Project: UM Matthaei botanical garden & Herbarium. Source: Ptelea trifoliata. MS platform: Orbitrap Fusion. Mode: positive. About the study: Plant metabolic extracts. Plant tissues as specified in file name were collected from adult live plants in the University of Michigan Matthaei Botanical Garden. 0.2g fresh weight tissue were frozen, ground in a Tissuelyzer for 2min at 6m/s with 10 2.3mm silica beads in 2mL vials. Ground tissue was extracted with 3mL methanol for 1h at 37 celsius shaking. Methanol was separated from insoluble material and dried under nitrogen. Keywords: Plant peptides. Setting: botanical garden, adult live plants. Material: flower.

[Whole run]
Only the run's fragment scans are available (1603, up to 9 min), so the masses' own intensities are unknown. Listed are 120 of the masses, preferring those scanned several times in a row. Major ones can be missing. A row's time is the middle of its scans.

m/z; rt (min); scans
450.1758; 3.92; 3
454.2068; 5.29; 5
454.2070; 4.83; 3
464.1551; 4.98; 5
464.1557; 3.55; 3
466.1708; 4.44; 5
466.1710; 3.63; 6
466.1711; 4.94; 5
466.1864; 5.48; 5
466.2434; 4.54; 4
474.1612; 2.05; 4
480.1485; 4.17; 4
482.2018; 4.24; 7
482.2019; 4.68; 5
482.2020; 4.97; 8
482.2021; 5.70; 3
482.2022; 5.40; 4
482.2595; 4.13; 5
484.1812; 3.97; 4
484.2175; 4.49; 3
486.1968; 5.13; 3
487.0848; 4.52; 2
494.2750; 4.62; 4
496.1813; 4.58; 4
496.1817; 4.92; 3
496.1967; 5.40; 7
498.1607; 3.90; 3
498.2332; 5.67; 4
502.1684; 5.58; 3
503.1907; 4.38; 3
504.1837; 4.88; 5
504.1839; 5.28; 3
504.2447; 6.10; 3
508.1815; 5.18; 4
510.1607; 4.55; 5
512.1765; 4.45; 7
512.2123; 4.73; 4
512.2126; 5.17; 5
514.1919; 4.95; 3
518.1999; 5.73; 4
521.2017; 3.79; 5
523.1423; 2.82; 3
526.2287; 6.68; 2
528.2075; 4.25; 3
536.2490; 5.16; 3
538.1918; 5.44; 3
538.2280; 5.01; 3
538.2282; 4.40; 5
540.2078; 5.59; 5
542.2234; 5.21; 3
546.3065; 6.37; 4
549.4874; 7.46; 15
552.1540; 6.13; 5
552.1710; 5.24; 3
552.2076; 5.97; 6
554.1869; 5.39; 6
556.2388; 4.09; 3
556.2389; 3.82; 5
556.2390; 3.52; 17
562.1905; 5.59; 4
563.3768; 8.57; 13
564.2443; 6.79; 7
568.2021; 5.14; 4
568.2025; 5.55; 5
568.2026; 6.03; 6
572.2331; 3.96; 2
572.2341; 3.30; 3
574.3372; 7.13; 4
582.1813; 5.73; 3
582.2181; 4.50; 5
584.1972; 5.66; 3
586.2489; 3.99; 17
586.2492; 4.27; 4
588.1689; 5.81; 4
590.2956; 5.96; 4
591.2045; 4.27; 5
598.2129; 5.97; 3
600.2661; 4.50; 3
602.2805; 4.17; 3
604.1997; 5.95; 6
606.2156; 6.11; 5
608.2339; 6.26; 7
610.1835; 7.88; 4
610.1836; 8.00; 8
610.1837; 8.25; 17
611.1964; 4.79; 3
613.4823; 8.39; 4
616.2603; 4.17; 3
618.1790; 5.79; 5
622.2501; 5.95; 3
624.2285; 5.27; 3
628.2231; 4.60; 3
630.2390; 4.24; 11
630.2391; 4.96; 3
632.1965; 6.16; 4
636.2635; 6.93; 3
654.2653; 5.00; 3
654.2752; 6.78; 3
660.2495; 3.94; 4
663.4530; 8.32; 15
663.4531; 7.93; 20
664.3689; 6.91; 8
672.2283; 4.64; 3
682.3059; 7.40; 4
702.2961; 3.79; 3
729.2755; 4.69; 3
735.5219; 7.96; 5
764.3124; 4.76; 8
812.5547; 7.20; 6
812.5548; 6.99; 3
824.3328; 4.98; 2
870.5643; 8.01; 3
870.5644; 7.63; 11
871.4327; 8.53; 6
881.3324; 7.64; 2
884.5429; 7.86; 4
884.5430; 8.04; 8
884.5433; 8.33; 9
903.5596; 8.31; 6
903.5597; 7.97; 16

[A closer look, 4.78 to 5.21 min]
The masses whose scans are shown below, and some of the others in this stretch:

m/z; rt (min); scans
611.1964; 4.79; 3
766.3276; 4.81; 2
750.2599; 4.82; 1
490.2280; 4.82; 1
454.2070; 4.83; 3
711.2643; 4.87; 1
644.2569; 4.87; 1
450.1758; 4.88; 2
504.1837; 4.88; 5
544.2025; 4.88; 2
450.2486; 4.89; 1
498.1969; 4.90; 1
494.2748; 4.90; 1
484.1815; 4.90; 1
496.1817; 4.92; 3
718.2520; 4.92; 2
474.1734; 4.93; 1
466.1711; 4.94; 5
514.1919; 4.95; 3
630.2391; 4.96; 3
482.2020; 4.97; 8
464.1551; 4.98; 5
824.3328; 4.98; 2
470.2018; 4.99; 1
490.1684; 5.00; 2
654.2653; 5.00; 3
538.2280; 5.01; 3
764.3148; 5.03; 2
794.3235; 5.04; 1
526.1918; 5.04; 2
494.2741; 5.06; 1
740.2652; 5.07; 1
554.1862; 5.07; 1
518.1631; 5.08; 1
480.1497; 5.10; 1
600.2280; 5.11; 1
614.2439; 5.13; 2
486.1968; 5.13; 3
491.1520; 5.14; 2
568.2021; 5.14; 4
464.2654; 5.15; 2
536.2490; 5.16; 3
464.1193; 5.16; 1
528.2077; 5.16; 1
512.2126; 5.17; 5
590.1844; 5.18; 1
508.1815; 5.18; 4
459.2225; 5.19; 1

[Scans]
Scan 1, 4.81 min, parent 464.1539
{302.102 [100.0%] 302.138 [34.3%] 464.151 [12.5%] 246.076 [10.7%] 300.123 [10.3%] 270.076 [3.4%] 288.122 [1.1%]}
Precursor loses C6H10O5 to 302.102. Formula candidates: C22H26NO10+, score 0.51. The first would be C22H22O10 as [M+NH4]+. Assuming C22H26NO10+: assigned ions: 302.138 C17H20NO4+, 302.102 C16H16NO5+, 300.123 C17H18NO4+, 246.076 C13H12NO4+. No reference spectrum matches.

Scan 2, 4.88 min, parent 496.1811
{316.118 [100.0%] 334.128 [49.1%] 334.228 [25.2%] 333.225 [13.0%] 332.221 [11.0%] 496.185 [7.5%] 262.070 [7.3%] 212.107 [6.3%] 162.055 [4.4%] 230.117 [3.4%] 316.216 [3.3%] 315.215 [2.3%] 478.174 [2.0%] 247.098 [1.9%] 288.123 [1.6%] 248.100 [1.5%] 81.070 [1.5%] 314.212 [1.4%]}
Ion C23H30NO11+, likely [M+H]+ of C23H29NO11; structure open. Estimated probability 0.84.
Peaks:
  162.055 C9H8NO2+
  212.107 C14H14NO+
  262.070 C13H12NO5+
  316.118 C17H18NO5+
  334.128 C17H20NO6+
  496.185 C23H30NO11+ (precursor)

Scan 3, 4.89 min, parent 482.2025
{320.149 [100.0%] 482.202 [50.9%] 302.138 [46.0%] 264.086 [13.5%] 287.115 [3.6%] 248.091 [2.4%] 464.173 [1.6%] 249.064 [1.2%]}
Ion C23H32NO10+, likely [M+H]+ of C23H31NO10; structure open. Estimated probability 0.89.
Peaks:
  264.086 C13H14NO5+
  302.138 C17H20NO4+
  320.149 C17H22NO5+
  482.202 C23H32NO10+ (precursor)

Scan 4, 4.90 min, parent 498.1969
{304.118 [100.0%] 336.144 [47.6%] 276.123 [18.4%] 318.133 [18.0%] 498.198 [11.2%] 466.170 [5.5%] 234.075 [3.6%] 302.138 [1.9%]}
Ion C23H32NO11+, likely [M+H]+ of C23H31NO11; structure open. Estimated probability 0.90.
Peaks:
  276.123 C15H18NO4+
  304.118 C16H18NO5+
  318.133 C17H20NO5+
  336.144 C17H22NO6+
  466.170 C22H28NO10+ (loss of CH4O)
  498.198 C23H32NO11+ (precursor)

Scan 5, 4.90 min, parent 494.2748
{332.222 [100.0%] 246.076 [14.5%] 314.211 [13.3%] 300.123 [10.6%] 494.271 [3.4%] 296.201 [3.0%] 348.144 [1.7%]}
Ion C26H40NO8+, likely [M+H]+ of C26H39NO8; structure open. Estimated probability 0.71.
Peaks:
  246.076 C13H12NO4+
  314.211 C20H28NO2+
  332.222 C20H30NO3+
  494.271 C26H40NO8+ (precursor)

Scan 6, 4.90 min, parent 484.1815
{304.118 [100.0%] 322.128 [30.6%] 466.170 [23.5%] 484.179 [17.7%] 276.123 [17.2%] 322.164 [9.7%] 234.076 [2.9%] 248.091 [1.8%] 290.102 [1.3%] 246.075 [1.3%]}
Ion C22H30NO11+, likely [M+H]+ of C22H29NO11; structure open. Estimated probability 0.97.
Peaks:
  276.123 C15H18NO4+
  304.118 C16H18NO5+
  322.128 C16H20NO6+
  322.164 C17H24NO5+
  466.170 C22H28NO10+ (loss of H2O)
  484.179 C22H30NO11+ (precursor)

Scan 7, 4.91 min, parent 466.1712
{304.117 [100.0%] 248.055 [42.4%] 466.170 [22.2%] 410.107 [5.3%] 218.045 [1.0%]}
Tentative composition C22H28NO10+. Estimated probability 0.57.
Peaks:
  248.055 C12H10NO5+
  304.117 C16H18NO5+
  410.107 C18H20NO10+ (loss of C4H8)
  466.170 C22H28NO10+ (precursor)

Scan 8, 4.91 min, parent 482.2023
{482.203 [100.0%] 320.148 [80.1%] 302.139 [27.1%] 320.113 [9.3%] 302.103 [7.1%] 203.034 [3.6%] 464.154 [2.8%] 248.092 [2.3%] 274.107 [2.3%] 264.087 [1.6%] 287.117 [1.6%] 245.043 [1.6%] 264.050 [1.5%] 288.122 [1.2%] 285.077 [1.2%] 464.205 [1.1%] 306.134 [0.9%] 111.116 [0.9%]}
Ion C23H32NO10+, likely [M+H]+ of C23H31NO10; structure open. Estimated probability 0.87.
Peaks:
  203.034 C11H7O4+
  302.103 C16H16NO5+
  302.139 C17H20NO4+
  320.113 C16H18NO6+
  320.148 C17H22NO5+
  482.203 C23H32NO10+ (precursor)

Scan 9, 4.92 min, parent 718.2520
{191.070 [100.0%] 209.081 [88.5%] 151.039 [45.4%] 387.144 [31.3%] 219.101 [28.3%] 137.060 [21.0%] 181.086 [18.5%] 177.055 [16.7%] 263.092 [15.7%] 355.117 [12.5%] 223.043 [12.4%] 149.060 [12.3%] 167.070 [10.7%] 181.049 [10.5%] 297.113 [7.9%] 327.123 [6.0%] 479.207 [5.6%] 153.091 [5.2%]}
Formula candidates: C26H44N3O20+, score 0.81; C38H40NO13+, score 0.09. The first would be C26H43N3O20 as [M+H]+. Assuming C26H44N3O20+: assigned product ions: 479.207 C16H35N2O14+, 387.144 C21H23O7+, 355.117 C20H19O6+, 327.123 C19H19O5+, 297.113 C18H17O4+, 263.092 C14H15O5+, 219.101 C13H15O3+, 209.081 C11H13O4+, 191.070 C11H11O3+, 181.086 C10H13O3+, 181.049 C9H9O4+, 177.055 C10H9O3+, 167.070 C9H11O3+, 153.091 C9H13O2+, 151.039 C8H7O3+, 149.060 C9H9O2+, 137.060 C8H9O2+. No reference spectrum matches.

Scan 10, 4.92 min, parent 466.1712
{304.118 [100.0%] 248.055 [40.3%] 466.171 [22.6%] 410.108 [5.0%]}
Tentative composition C22H28NO10+. Estimated probability 0.57.
Peaks:
  248.055 C12H10NO5+
  304.118 C16H18NO5+
  410.108 C18H20NO10+ (loss of C4H8)
  466.171 C22H28NO10+ (precursor)

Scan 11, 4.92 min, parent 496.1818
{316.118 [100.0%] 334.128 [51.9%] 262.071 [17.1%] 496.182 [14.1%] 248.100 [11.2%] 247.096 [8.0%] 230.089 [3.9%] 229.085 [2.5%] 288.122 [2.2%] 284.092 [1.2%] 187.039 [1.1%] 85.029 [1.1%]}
Ion C23H30NO11+, likely [M+H]+ of C23H29NO11; structure open. Estimated probability 0.88.
Peaks:
  247.096 C14H15O4+
  262.071 C13H12NO5+
  316.118 C17H18NO5+
  334.128 C17H20NO6+
  496.182 C23H30NO11+ (precursor)

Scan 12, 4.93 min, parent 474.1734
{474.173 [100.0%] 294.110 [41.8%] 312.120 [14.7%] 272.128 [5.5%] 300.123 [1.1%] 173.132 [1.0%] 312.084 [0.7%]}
Tentative composition C22H29NNaO9+. Estimated probability 0.87.
Peaks:
  272.128 C16H18NO3+
  294.110 C16H17NNaO3+
  312.120 C16H19NNaO4+
  474.173 C22H29NNaO9+ (precursor)

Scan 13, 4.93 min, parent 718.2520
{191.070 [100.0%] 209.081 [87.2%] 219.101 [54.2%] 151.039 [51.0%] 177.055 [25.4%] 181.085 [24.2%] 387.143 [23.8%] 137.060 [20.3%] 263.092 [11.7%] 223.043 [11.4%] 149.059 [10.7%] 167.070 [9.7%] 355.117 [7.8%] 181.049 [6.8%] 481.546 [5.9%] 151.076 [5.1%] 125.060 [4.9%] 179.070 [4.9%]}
Formula candidates: C26H44N3O20+, score 0.16; C29H45NNaO18+, score 0.13; C31H44NO18+, score 0.11. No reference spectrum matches.

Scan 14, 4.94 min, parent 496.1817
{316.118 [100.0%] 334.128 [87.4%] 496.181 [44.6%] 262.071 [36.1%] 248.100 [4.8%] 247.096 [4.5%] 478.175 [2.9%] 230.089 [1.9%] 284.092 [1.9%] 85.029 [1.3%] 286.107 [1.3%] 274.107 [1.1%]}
Ion C23H30NO11+, likely [M+H]+ of C23H29NO11; structure open. Estimated probability 0.88.
Peaks:
  247.096 C14H15O4+
  262.071 C13H12NO5+
  316.118 C17H18NO5+
  334.128 C17H20NO6+
  496.181 C23H30NO11+ (precursor)

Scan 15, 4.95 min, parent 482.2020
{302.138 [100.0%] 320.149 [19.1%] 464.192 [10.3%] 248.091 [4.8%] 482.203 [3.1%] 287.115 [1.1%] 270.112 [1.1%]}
Ion formula C23H32NO10+; adduct and structure open. Estimated probability 1.00. Likely class: Quinolines and derivatives.
Peaks:
  248.091 C13H14NO4+
  302.138 C17H20NO4+
  320.149 C17H22NO5+
  464.192 C23H30NO9+ (loss of H2O)
  482.203 C23H32NO10+ (precursor)

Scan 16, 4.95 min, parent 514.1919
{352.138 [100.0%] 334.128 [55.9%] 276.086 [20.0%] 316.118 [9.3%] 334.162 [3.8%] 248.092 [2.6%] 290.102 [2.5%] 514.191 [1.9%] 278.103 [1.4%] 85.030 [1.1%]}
Ion formula C23H32NO12+; adduct and structure open. Estimated probability 0.96.
Peaks:
  276.086 C14H14NO5+
  316.118 C17H18NO5+
  334.128 C17H20NO6+
  352.138 C17H22NO7+
  514.191 C23H32NO12+ (precursor)

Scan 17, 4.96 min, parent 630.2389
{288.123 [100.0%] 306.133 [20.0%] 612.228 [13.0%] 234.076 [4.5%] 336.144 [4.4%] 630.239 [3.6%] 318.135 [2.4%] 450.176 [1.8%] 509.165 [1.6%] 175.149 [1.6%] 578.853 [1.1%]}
Ion formula C28H40NO15+; adduct and structure open. Estimated probability 0.99. Likely class: Quinolines and derivatives.
Peaks:
  234.076 C12H12NO4+
  288.123 C16H18NO4+
  306.133 C16H20NO5+
  336.144 C17H22NO6+
  612.228 C28H38NO14+ (loss of H2O)
  630.239 C28H40NO15+ (precursor)

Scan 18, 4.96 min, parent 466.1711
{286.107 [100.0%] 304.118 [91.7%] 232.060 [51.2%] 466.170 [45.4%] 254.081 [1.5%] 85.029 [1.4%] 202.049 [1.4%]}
Ion formula C22H28NO10+; adduct and structure open. Estimated probability 0.98. Likely class: Quinolines and derivatives.
Peaks:
  232.060 C12H10NO4+
  286.107 C16H16NO4+
  304.118 C16H18NO5+
  466.170 C22H28NO10+ (precursor)

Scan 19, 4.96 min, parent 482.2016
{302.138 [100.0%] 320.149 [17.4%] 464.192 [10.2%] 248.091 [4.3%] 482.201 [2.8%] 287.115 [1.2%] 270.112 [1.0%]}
Ion formula C23H32NO10+; adduct and structure open. Estimated probability 1.00. Likely class: Quinolines and derivatives.
Peaks:
  248.091 C13H14NO4+
  302.138 C17H20NO4+
  320.149 C17H22NO5+
  464.192 C23H30NO9+ (loss of H2O)
  482.201 C23H32NO10+ (precursor)

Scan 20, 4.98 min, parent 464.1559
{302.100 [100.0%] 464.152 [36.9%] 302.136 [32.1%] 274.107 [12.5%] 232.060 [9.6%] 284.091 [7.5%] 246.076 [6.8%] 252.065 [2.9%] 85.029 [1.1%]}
Formula candidates: C22H26NO10+, score 0.84. Assuming C22H26NO10+: assigned product ions: 284.091 C16H14NO4+, 274.107 C15H16NO4+, 246.076 C13H12NO4+, 232.060 C12H10NO4+. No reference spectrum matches.

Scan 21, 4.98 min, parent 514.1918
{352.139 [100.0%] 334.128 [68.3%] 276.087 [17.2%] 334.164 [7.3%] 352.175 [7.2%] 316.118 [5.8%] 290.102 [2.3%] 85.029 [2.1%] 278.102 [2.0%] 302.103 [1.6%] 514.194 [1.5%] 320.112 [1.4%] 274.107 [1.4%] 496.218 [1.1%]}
Ion formula C23H32NO12+; adduct and structure open. Estimated probability 0.96.
Peaks:
  276.087 C14H14NO5+
  316.118 C17H18NO5+
  334.128 C17H20NO6+
  334.164 C18H24NO5+
  352.139 C17H22NO7+
  352.175 C18H26NO6+
  514.194 C23H32NO12+ (precursor)

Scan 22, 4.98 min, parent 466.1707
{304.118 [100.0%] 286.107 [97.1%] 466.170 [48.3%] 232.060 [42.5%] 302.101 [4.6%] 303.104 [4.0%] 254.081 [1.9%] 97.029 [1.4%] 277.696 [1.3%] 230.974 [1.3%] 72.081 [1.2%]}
Ion formula C22H28NO10+; adduct and structure open. Estimated probability 0.98. Likely class: Quinolines and derivatives.
Peaks:
  232.060 C12H10NO4+
  286.107 C16H16NO4+
  302.101 C16H16NO5+
  304.118 C16H18NO5+
  466.170 C22H28NO10+ (precursor)

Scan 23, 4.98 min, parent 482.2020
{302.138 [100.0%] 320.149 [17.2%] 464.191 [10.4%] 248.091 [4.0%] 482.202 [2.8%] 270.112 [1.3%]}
Ion formula C23H32NO10+; adduct and structure open. Estimated probability 1.00. Likely class: Quinolines and derivatives.
Peaks:
  302.138 C17H20NO4+
  320.149 C17H22NO5+
  464.191 C23H30NO9+ (loss of H2O)
  482.202 C23H32NO10+ (precursor)

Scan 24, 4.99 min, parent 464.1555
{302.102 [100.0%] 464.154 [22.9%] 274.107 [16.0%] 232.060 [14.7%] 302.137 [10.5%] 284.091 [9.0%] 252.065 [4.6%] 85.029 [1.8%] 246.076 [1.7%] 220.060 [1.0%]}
Tentative composition C22H26NO10+. Estimated probability 0.68.
Peaks:
  232.060 C12H10NO4+
  252.065 C15H10NO3+
  274.107 C15H16NO4+
  284.091 C16H14NO4+
  302.102 C16H16NO5+
  302.137 C17H20NO4+
  464.154 C22H26NO10+ (precursor)

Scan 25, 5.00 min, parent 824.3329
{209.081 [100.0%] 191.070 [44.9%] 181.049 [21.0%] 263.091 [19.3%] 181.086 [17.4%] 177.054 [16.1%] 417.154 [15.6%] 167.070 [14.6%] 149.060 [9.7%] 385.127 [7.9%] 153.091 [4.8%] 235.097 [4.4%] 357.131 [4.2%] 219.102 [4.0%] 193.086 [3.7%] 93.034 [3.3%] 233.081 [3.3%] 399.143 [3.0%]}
Ion C39H54NO18+, likely [M+NH4]+ of C39H50O18; structure open. Estimated probability 0.98. Likely class: Lignan glycosides.
Peaks:
  149.060 C9H9O2+
  153.091 C9H13O2+
  167.070 C9H11O3+
  177.054 C10H9O3+
  181.049 C9H9O4+
  181.086 C10H13O3+
  191.070 C11H11O3+
  209.081 C11H13O4+
  219.102 C13H15O3+
  235.097 C13H15O4+
  263.091 C14H15O5+
  385.127 C21H21O7+
  417.154 C22H25O8+
Ranked candidates for C39H50O18 [M+NH4]+:
  COc1cc(C2OCC3C(c4cc(OC)c(OC(CO)C(O)c5cc(OC)c(OC6OC(CO)C(O)C(O)C6O)c(OC)c5)c(OC)c4)OCC23)cc(OC)c1O 9%
  COc1cc(C(O)C(CO)Oc2c(OC)cc(C3OCC4C(c5cc(OC)c(OC6OC(CO)C(O)C(O)C6O)c(OC)c5)OCC34)cc2OC)cc(OC)c1O 7%
  not listed 84%

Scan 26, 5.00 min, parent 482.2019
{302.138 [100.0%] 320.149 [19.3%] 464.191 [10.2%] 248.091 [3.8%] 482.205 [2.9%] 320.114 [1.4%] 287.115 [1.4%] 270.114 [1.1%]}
Ion formula C23H32NO10+; adduct and structure open. Estimated probability 1.00. Likely class: Quinolines and derivatives.
Peaks:
  302.138 C17H20NO4+
  320.149 C17H22NO5+
  464.191 C23H30NO9+ (loss of H2O)
  482.205 C23H32NO10+ (precursor)

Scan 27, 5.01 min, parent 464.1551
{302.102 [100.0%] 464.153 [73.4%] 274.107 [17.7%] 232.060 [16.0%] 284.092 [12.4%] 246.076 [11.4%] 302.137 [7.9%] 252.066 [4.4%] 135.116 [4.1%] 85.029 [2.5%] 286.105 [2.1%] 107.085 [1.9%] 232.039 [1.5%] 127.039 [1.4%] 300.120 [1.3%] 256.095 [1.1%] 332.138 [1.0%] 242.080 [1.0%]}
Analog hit: Praeroside II | CC1(C)Oc2ccc3ccc(=O)oc3c2C(O)C1OC1OC(CO)C(O)C(O)C1O | [M+H-H2O]+ | delta +57.0215 | +C2H3NO. (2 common, 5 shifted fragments) That gives C22H26NO10+. The link is tentative.
Peaks:
  85.029 C4H5O2+
  127.039 C6H7O3+
  232.060 C12H10NO4+
  274.107 C15H16NO4+
  284.092 C16H14NO4+
  302.102 C16H16NO5+
  464.153 C22H26NO10+ (precursor)

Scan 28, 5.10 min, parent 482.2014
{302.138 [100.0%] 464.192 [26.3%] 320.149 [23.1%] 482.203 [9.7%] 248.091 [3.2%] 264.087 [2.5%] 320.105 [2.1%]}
Ion formula C23H32NO10+; adduct and structure open. Estimated probability 1.00. Likely class: Quinolines and derivatives.
Peaks:
  302.138 C17H20NO4+
  320.149 C17H22NO5+
  464.192 C23H30NO9+ (loss of H2O)
  482.203 C23H32NO10+ (precursor)

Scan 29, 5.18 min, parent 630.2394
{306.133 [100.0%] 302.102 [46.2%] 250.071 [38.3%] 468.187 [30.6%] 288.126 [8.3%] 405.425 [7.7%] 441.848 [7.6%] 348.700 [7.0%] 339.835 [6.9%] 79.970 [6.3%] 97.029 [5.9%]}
Ion formula C28H40NO15+; adduct and structure open. Estimated probability 0.95.
Peaks:
  97.029 C5H5O2+
  250.071 C12H12NO5+
  302.102 C16H16NO5+
  306.133 C16H20NO5+
  468.187 C22H30NO10+

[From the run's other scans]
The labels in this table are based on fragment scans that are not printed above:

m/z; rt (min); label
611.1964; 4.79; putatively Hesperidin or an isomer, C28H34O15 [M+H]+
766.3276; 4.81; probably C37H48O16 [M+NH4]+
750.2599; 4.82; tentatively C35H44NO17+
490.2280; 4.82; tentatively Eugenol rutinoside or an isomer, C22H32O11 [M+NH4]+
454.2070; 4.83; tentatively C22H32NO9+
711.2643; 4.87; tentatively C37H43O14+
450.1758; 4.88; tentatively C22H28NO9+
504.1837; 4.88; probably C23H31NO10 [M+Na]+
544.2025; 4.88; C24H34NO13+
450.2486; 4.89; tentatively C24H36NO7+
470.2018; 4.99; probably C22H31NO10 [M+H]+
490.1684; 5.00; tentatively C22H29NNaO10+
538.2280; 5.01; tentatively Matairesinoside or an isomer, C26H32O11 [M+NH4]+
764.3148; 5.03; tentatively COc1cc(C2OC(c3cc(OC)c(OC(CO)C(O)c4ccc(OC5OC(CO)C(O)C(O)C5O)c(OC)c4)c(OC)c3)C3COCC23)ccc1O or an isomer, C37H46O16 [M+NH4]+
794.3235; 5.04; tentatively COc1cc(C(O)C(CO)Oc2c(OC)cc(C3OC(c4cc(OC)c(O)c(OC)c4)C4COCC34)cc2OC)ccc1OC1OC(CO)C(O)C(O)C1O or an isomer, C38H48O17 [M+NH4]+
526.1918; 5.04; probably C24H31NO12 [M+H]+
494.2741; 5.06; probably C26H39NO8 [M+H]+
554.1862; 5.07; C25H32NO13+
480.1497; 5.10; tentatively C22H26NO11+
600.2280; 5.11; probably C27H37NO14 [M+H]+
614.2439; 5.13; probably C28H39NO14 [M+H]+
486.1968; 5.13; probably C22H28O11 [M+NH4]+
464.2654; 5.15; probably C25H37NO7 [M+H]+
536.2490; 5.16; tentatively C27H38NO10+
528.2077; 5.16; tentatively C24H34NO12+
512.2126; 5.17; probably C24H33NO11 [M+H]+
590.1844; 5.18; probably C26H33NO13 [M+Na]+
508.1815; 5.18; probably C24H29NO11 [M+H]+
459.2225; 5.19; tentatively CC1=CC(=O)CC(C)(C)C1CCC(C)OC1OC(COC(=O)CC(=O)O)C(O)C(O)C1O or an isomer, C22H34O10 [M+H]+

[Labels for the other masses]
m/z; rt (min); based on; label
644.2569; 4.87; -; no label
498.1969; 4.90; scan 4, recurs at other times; probably C23H31NO11 [M+H]+ (perhaps background, or a peak's tail)
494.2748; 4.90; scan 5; probably C26H39NO8 [M+H]+
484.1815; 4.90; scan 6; probably C22H29NO11 [M+H]+
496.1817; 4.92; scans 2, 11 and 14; probably C23H29NO11 [M+H]+
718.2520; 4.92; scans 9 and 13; no label
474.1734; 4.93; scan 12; tentatively C22H29NNaO9+
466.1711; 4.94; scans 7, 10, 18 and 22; tentatively C22H28NO10+
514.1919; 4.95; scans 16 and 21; C23H32NO12+
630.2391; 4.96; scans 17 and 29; C28H40NO15+
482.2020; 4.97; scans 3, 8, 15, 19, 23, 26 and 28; probably C23H31NO10 [M+H]+
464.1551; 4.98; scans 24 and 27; tentatively C22H26NO10+
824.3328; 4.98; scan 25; probably C39H50O18 [M+NH4]+
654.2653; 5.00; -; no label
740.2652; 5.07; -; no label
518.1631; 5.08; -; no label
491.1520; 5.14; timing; probably [M+Na]+ of the molecule that gives 486.1968 (C22H28O11)
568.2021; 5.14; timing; probably [M+H]+ of the molecule that gives 590.1844 (C26H33NO13)
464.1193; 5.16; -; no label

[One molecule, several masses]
- At 5.13 min, 2 masses probably come from one molecule, C22H28O11: 486.1968 [M+NH4]+ and 491.1520 [M+Na]+.
- At 5.18 min, 2 masses probably come from one molecule, C26H33NO13: 590.1844 [M+Na]+ and 568.2021 [M+H]+.